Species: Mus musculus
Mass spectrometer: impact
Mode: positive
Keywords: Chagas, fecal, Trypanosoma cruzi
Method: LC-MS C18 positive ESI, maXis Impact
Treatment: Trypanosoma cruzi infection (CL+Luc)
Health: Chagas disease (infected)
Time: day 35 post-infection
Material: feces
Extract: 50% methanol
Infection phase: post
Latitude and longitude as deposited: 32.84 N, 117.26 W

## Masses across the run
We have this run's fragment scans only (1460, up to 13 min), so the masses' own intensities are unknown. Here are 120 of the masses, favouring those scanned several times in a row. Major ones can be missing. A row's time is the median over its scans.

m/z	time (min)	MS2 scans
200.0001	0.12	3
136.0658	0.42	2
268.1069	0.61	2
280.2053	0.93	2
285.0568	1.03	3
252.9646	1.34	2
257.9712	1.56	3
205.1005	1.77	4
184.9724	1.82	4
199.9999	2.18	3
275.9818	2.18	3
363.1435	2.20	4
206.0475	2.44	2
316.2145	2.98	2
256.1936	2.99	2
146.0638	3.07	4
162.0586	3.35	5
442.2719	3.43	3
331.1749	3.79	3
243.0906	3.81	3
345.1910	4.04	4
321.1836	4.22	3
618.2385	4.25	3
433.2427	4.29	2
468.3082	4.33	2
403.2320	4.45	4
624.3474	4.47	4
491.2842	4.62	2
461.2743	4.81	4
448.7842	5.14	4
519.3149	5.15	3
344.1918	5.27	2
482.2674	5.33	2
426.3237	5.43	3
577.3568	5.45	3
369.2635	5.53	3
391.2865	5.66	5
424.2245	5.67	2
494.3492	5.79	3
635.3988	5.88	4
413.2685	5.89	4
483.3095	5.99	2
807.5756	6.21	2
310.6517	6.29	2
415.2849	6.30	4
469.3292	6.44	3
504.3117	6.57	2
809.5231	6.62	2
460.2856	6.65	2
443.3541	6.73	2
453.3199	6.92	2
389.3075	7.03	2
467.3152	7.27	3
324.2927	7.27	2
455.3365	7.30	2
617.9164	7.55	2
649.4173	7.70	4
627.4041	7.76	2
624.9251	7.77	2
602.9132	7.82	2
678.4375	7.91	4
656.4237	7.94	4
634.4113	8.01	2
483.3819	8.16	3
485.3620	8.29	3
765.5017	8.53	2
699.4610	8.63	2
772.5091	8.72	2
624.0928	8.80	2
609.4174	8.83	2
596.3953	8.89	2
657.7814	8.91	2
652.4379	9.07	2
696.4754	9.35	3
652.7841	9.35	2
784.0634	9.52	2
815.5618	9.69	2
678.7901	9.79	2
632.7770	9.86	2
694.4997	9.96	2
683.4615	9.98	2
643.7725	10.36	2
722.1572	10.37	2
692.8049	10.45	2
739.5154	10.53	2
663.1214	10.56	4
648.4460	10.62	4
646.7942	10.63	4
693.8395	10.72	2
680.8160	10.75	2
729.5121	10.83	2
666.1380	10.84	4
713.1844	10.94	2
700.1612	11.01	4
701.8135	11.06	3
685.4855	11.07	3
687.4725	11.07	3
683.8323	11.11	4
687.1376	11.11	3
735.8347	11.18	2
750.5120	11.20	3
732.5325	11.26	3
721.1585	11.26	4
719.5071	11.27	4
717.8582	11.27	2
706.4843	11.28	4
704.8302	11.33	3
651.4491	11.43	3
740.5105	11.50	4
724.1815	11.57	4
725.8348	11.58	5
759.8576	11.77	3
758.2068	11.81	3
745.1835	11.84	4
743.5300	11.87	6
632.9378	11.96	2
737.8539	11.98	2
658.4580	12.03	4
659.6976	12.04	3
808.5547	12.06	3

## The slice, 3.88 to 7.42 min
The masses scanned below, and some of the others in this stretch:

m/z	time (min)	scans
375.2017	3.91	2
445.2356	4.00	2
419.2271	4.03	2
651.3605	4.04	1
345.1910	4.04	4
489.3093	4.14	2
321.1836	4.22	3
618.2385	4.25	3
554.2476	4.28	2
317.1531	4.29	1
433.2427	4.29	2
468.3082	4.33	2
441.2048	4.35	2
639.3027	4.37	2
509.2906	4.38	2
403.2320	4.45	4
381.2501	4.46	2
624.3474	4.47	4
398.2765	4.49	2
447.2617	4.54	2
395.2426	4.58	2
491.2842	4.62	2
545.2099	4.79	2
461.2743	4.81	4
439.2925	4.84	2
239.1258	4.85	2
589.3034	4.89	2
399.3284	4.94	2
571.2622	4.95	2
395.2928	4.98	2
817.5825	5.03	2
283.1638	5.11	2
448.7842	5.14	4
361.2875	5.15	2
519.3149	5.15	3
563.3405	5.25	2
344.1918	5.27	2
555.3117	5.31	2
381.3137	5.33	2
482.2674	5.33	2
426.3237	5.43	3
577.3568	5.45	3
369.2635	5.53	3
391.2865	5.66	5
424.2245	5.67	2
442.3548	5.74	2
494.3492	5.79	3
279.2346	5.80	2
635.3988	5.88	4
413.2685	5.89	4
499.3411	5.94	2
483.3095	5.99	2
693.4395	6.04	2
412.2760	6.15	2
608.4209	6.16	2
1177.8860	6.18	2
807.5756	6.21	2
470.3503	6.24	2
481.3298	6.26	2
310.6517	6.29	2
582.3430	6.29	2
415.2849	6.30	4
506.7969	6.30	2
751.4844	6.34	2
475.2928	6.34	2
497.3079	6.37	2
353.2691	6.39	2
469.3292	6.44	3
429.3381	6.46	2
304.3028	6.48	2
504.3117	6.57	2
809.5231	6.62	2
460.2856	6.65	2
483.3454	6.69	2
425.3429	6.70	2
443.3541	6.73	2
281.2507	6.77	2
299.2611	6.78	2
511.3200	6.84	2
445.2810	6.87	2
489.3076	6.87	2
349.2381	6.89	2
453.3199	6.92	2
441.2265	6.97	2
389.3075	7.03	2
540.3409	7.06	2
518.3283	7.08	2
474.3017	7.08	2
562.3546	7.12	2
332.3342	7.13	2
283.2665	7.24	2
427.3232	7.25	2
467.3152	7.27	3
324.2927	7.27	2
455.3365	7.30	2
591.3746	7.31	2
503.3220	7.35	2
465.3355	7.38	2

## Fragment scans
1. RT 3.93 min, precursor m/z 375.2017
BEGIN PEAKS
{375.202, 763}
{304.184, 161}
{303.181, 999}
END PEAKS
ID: Likely formula C16H32O8 ([M+Na]+, ion C16H32NaO8+).
Chance of each structure for C16H32O8 [M+Na]+:
- 0.10 CCCOCCOCCOCCOCCOCCOCCC(=O)O
- 0.08 CC(C)OCCOCCOCCOCCOCCOCCC(=O)O
- 0.82 not listed

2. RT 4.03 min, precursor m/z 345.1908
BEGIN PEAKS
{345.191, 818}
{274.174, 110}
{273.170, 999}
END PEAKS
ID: Likely formula C15H30O7 ([M+Na]+, ion C15H30NaO7+).
Chance of each structure for C15H30O7 [M+Na]+:
- 0.22 CC(O)COC(C)COC(C)COC(C)COCCC(=O)O
- 0.12 CC(O)COC(C)COC(C)COC(C)COC(C)C(=O)O (in silico)
- 0.07 CCCCOCCOCCOCCOCCOCCC(=O)O
- 0.59 not listed

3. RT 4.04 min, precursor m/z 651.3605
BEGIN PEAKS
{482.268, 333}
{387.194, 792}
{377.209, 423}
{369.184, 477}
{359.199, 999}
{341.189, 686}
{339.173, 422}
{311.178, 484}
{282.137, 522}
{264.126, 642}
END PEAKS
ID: Likely formula C32H50N4O10 ([M+H]+, ion C32H51N4O10+). Likely class: Carboxylic acids and derivatives.
Chance of each structure for C32H50N4O10 [M+H]+:
- 0.18 CC(C)CC(NC(=O)C(Cc1ccccc1)NCC(=O)C(O)C(O)C(O)CO)C(=O)NC(CC(C)C)C(=O)N1CCCC1C(=O)O (in silico)
- 0.82 not listed
Peaks:
- 387.194: C21H27N2O5+
- 369.184: C21H25N2O4+
- 359.199: C20H27N2O4+
- 341.189: C20H25N2O3+
- 339.173: C20H23N2O3+
- 282.137: C14H20NO5+
- 264.126: C14H18NO4+

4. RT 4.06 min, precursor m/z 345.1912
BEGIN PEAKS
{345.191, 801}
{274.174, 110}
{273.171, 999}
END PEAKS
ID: Likely formula C15H30O7 ([M+Na]+, ion C15H30NaO7+).
Chance of each structure for C15H30O7 [M+Na]+:
- 0.22 CC(O)COC(C)COC(C)COC(C)COCCC(=O)O
- 0.12 CC(O)COC(C)COC(C)COC(C)COC(C)C(=O)O (in silico)
- 0.07 CCCCOCCOCCOCCOCCOCCC(=O)O
- 0.59 not listed

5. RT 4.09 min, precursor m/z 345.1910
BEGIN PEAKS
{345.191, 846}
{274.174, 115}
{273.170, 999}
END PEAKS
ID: Likely formula C15H30O7 ([M+Na]+, ion C15H30NaO7+).
Chance of each structure for C15H30O7 [M+Na]+:
- 0.22 CC(O)COC(C)COC(C)COC(C)COCCC(=O)O
- 0.12 CC(O)COC(C)COC(C)COC(C)COC(C)C(=O)O (in silico)
- 0.07 CCCCOCCOCCOCCOCCOCCC(=O)O
- 0.59 not listed

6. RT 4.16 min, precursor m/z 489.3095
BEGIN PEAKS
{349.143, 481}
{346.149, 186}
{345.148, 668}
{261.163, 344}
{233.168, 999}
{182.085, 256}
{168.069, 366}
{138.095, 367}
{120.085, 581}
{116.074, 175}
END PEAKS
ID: Likely formula C26H40N4O5 ([M+H]+, ion C26H41N4O5+). Likely class: Polypeptides.
Peaks:
- 345.148: C18H21N2O5+ (C8H20N2 lost)

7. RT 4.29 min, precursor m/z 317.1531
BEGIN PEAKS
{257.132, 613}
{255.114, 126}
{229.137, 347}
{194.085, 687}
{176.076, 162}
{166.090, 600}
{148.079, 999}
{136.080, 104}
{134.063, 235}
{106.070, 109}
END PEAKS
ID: Formula candidates: C14H25N2O4S+ 0.24. Losses from the precursor: C2H4O2 to 257.132.

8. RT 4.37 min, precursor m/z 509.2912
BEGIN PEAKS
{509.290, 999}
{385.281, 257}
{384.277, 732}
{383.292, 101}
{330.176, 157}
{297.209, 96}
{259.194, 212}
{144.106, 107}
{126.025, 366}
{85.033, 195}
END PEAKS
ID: Likely formula C23H44N2O8S ([M+H]+, ion C23H45N2O8S+). Likely class: Fatty Acyls.
Chance of each structure for C23H44N2O8S [M+H]+:
- 0.22 C[N+](C)(C)CC(CC(=O)[O-])OC(=O)CCCCCCCCCCCCC(=O)NCCS(=O)(=O)O (in silico)
- 0.78 not listed
Peaks:
- 509.290: C23H45N2O8S+ precursor
- 384.277: C21H38NO5+ (C2H7NO3S lost)
- 383.292: C21H39N2O4+ (C2H6O4S lost)
- 330.176: C16H28NO4S+ (C7H17NO4 lost)
- 297.209: C17H29O4+
- 259.194: C14H27O4+

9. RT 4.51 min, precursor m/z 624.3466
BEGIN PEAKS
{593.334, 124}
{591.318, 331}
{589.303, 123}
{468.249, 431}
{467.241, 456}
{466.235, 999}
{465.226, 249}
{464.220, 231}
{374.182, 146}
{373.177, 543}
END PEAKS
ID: Ion formula probably C33H46N5O7+. This ion alone may not settle the call.
Peaks:
- 589.303: C33H41N4O6+ (H2O + NH3 lost)

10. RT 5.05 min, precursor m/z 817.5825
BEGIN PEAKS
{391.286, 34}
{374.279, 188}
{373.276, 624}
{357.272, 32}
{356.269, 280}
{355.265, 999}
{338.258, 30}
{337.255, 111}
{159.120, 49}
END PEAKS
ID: Ion formula probably C48H81O10+.
Peaks:
- 373.276: C24H37O3+
- 355.265: C24H35O2+
- 337.255: C24H33O+

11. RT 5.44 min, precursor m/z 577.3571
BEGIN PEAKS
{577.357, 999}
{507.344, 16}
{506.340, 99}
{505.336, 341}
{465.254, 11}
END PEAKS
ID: Likely formula C27H54O11 ([M+Na]+, ion C27H54NaO11+). This ion alone may not settle the call.

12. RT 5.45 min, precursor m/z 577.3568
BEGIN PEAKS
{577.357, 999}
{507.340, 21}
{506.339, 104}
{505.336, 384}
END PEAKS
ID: Likely formula C27H54O11 ([M+Na]+, ion C27H54NaO11+). Likely class: Organooxygen compounds. This ion alone may not settle the call.

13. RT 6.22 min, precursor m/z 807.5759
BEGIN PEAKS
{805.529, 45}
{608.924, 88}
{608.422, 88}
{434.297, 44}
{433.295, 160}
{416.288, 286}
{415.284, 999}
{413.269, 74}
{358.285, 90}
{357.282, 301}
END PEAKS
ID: Ion formula C48H80NaO8+; adduct and structure open. Likely class: Steroids and steroid derivatives.

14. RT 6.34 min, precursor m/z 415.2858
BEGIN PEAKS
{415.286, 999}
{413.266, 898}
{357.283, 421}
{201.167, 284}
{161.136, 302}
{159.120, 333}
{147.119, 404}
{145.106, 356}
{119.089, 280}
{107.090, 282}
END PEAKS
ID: Ion formula probably C24H40NaO4+. Some main peaks are unassigned, so the spectrum may be mixed.

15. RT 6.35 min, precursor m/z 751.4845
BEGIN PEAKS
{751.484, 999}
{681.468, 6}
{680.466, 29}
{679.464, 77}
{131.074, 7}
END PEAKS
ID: Ion formula probably C36H72NaO14+. This ion alone may not settle the call.

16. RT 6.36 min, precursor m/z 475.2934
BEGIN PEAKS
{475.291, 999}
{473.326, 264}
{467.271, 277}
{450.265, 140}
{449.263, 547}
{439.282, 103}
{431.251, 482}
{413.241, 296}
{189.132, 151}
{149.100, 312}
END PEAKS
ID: No confident match or formula.

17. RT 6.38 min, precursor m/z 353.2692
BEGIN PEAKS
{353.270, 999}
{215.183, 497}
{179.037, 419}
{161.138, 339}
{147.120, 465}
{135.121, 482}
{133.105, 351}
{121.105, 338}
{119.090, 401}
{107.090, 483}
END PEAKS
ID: Ion formula probably C21H37O4+. Some main peaks are unassigned, so the spectrum may be mixed.

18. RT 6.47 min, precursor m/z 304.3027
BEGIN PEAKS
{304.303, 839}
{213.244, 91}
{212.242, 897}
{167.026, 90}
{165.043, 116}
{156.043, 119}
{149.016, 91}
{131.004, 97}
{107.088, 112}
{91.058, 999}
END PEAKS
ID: Ion formula C21H38N+; adduct and structure open. A better scan would help confirm this. Some main peaks are unassigned, so the spectrum may be mixed.

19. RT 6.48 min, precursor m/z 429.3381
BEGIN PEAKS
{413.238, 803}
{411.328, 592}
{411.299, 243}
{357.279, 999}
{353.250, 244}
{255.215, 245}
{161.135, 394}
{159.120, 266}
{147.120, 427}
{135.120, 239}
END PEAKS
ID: Ion formula C28H45O3+; adduct and structure open. Some main peaks are unassigned, so the spectrum may be mixed.

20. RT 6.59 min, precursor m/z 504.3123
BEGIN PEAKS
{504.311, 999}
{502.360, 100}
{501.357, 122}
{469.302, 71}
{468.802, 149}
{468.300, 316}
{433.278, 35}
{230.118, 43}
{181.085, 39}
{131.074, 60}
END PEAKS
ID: Ion formula probably C25H47NO7P+. May be an in-source fragment.

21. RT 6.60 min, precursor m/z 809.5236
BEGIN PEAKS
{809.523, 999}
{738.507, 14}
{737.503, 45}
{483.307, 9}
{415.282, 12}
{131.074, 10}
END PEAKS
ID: Likely formula C39H78O15 ([M+Na]+, ion C39H78NaO15+). This ion alone may not settle the call.

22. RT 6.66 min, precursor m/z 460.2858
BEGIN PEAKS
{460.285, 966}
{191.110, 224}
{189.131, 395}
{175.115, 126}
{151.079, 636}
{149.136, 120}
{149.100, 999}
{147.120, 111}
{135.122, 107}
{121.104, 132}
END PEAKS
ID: Ion formula probably C21H44NNaO6P+. This ion alone may not settle the call. Some main peaks are unassigned, so the spectrum may be mixed.

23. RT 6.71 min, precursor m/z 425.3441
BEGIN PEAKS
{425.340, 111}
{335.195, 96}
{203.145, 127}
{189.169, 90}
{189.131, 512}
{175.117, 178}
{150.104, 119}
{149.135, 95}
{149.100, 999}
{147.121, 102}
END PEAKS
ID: Ion formula probably C29H45O2+. Some main peaks are unassigned, so the spectrum may be mixed.

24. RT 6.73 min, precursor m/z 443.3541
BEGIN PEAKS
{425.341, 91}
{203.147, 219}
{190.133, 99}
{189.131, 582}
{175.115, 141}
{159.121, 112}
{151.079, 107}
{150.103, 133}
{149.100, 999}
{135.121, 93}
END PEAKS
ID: Ion formula C29H47O3+; adduct and structure open. A better scan would help confirm this. Some main peaks are unassigned, so the spectrum may be mixed.

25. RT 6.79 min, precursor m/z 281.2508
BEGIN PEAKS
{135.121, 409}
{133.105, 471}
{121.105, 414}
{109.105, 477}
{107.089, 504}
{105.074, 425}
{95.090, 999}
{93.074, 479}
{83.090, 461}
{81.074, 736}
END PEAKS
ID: Ion formula C18H33O2+; adduct and structure open. A better scan would help confirm this. Some main peaks are unassigned, so the spectrum may be mixed.

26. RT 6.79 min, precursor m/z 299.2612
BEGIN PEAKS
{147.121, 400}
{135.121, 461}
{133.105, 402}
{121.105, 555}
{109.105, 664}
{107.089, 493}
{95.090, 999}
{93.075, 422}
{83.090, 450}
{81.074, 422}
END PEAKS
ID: Ion formula C18H35O3+; adduct and structure open. A better scan would help confirm this. Some main peaks are unassigned, so the spectrum may be mixed.

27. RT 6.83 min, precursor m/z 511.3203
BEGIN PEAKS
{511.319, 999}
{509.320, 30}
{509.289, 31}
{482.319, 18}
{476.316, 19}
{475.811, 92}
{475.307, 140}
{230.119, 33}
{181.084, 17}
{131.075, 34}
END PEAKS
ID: Ion formula C26H49NaO6P+; adduct and structure open. This ion alone may not settle the call.

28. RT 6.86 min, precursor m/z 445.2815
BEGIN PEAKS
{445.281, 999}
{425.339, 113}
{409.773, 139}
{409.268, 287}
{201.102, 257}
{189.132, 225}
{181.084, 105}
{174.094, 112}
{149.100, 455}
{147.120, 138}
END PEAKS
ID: Unassigned.

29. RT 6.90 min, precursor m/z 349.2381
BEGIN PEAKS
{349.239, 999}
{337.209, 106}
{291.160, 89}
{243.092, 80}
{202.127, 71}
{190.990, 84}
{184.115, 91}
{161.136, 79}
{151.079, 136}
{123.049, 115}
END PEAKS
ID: Ion formula C21H33O4+; adduct and structure open. A better scan would help confirm this.

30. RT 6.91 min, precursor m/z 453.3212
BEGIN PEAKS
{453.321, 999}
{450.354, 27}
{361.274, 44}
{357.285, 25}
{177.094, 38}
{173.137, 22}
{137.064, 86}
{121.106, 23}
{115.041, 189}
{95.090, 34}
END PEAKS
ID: Ion formula C24H46NaO6+; adduct and structure open. A better scan would help confirm this.

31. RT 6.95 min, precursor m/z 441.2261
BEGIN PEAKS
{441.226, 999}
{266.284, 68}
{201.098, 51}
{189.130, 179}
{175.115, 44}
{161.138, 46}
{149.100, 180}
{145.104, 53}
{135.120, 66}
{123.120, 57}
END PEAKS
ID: Ion formula C24H34NaO6+; adduct and structure open. A better scan would help confirm this.

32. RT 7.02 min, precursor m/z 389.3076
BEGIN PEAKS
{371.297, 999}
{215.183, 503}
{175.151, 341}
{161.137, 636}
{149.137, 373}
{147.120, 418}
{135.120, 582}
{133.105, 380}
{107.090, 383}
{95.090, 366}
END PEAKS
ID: Ion formula C25H41O3+; adduct and structure open. A better scan would help confirm this. Some main peaks are unassigned, so the spectrum may be mixed.

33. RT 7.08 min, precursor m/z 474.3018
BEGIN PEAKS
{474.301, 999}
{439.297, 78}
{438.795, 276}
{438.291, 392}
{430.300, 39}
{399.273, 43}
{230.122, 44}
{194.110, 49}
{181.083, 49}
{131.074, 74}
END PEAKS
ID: Losses from the precursor: C2H5NO2 to 399.273.

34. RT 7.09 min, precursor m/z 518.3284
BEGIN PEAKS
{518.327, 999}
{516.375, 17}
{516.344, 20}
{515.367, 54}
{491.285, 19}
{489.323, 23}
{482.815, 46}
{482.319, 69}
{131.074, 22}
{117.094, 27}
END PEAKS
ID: Ion formula probably C26H49NO7P+. A better scan would help confirm this.

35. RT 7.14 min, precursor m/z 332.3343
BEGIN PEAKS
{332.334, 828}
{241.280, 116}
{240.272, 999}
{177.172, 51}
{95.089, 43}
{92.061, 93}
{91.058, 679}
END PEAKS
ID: Ion formula C23H42N+; adduct and structure open. Likely class: Benzene and substituted derivatives.
Peaks:
- 332.334: C23H42N+ precursor
- 240.272: C16H34N+ (C7H8 lost)

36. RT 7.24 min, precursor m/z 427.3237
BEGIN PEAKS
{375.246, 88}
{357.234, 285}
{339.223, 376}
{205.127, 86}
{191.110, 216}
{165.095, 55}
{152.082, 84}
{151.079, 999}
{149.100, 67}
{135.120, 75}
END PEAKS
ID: Likely formula C28H42O3 ([M+H]+, ion C28H43O3+). Some main peaks are unassigned, so the spectrum may be mixed.

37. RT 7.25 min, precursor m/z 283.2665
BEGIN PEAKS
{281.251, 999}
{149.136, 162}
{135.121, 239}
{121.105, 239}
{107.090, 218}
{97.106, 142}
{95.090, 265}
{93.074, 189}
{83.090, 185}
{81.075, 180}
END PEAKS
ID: Ion formula probably C18H35O2+. Some main peaks are unassigned, so the spectrum may be mixed.

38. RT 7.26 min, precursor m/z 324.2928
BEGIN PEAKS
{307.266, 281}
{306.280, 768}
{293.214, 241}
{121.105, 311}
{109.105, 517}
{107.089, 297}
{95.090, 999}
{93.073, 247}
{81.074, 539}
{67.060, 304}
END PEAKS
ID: Ion formula C20H38NO2+; adduct and structure open. A better scan would help confirm this. Some main peaks are unassigned, so the spectrum may be mixed.

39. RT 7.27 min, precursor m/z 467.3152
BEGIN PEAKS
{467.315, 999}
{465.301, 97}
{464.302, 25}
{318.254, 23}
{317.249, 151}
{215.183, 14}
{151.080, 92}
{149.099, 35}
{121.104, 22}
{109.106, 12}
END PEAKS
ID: Ion formula probably C28H44NaO4+. A better scan would help confirm this.

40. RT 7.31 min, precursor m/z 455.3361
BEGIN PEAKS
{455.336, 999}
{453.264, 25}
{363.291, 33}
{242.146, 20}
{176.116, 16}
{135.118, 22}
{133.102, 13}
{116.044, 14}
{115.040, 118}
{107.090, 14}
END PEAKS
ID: Ion formula probably C24H48NaO6+. A better scan would help confirm this.
Peaks:
- 455.336: C24H48NaO6+ precursor
- 135.118: C10H15+
- 133.102: C10H13+
- 115.040: C5H7O3+

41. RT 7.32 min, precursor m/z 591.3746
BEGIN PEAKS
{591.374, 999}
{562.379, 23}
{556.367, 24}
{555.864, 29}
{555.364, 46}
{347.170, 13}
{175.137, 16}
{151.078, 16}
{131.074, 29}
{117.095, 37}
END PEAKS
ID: Ion formula probably C30H56O9P+. This ion alone may not settle the call.

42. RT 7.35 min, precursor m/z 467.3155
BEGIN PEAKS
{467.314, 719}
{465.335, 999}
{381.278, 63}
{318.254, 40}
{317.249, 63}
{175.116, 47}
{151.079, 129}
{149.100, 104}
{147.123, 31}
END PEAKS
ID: Ion formula probably C28H44NaO4+. A better scan would help confirm this. Some main peaks are unassigned, so the spectrum may be mixed.

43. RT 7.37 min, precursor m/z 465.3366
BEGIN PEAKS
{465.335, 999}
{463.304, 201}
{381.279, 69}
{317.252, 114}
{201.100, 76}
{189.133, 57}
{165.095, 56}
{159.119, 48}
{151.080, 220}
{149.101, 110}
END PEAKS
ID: Ion formula C29H46NaO3+; adduct and structure open. This ion alone may not settle the call.

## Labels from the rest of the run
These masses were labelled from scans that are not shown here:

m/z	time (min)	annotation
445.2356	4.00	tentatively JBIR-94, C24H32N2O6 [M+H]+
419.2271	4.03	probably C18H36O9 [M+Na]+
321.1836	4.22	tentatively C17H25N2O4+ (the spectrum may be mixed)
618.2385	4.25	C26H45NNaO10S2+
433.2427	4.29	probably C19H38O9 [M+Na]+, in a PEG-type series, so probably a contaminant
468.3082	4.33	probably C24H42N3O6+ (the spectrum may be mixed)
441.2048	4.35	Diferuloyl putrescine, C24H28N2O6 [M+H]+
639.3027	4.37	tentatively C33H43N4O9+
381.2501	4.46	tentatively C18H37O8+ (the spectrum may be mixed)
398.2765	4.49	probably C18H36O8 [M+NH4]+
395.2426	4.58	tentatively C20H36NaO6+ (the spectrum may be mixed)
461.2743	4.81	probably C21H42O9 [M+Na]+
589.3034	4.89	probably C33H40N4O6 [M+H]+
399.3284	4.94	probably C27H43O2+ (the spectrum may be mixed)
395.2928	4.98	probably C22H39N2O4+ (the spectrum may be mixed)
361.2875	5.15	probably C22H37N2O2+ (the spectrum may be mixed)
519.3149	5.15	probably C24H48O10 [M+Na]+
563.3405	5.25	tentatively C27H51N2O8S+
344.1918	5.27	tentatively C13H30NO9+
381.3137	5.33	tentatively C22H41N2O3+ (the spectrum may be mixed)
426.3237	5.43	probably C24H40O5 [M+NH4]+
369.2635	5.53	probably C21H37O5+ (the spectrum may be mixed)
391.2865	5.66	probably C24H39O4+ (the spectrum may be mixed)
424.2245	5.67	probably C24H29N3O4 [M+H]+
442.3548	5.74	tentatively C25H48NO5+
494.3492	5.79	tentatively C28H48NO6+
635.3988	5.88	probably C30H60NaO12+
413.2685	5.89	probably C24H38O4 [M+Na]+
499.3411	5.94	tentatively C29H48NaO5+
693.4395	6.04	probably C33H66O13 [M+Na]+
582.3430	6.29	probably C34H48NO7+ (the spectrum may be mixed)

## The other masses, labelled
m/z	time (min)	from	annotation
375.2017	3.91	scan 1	probably C16H32O8 [M+Na]+
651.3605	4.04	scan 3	probably C32H50N4O10 [M+H]+
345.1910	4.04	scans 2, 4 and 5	probably C15H30O7 [M+Na]+, in a PEG-type series, so probably a contaminant
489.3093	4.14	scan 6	probably C26H40N4O5 [M+H]+
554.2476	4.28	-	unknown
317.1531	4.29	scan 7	unknown
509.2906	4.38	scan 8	probably C23H44N2O8S [M+H]+
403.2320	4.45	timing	probably [M+Na]+ of the molecule that gives 398.2765 (C18H36O8)
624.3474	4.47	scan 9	tentatively C33H46N5O7+
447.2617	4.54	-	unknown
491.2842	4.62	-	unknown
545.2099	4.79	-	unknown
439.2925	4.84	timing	probably [M+H]+ of the molecule that gives 461.2743 (C21H42O9)
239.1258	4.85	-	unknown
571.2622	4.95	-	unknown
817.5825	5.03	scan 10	tentatively C48H81O10+
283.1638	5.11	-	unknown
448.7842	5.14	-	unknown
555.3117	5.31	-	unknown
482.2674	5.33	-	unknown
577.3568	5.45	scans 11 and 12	probably C27H54O11 [M+Na]+
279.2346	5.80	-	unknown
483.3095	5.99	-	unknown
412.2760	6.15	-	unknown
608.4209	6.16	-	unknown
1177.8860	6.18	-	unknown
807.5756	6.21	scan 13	C48H80NaO8+
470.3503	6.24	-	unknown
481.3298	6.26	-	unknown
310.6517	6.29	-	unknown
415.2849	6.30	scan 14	tentatively C24H40NaO4+ (the spectrum may be mixed)
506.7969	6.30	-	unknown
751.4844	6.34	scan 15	tentatively C36H72NaO14+
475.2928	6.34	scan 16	unknown
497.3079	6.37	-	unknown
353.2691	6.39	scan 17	tentatively C21H37O4+ (the spectrum may be mixed)
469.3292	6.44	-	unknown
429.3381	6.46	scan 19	probably C28H45O3+ (the spectrum may be mixed)
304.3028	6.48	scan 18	probably C21H38N+ (the spectrum may be mixed)
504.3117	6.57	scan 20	tentatively C25H47NO7P+
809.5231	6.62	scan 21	probably C39H78O15 [M+Na]+
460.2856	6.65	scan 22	tentatively C21H44NNaO6P+ (the spectrum may be mixed)
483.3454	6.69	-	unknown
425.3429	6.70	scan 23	tentatively C29H45O2+ (the spectrum may be mixed)
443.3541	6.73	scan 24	probably C29H47O3+ (the spectrum may be mixed)
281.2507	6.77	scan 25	probably C18H33O2+ (the spectrum may be mixed)
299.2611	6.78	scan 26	probably C18H35O3+ (the spectrum may be mixed)
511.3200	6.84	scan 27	probably C26H49NaO6P+
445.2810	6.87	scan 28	unknown
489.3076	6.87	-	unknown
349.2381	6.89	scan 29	probably C21H33O4+
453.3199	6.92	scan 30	probably C24H46NaO6+
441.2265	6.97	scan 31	probably C24H34NaO6+
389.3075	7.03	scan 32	probably C25H41O3+ (the spectrum may be mixed)
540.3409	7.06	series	likely a PEG-type polymer or detergent, in a series with steps of C2H4O
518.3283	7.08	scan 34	tentatively C26H49NO7P+, in a PEG-type series, so probably a contaminant
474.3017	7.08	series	likely a PEG-type polymer or detergent, in a series with steps of C2H4O
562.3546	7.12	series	likely a PEG-type polymer or detergent, in a series with steps of C2H4O
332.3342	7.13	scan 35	C23H42N+
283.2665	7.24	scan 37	tentatively C18H35O2+ (the spectrum may be mixed)
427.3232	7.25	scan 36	probably C28H42O3 [M+H]+ (the spectrum may be mixed)
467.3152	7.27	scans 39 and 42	tentatively C28H44NaO4+
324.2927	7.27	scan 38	probably C20H38NO2+ (the spectrum may be mixed)
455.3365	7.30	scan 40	tentatively C24H48NaO6+
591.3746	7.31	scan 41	tentatively C30H56O9P+, in a PEG-type series, so probably a contaminant
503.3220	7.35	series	likely a PEG-type polymer or detergent, in a series with steps of C2H4O
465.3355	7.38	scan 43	probably C29H46NaO3+

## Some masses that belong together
- At 4.49 min, 2 masses probably come from one molecule, C18H36O8: 398.2765 [M+NH4]+ and 403.2320 [M+Na]+.
- At 4.81 min, 2 masses probably come from one molecule, C21H42O9: 461.2743 [M+Na]+ and 439.2925 [M+H]+.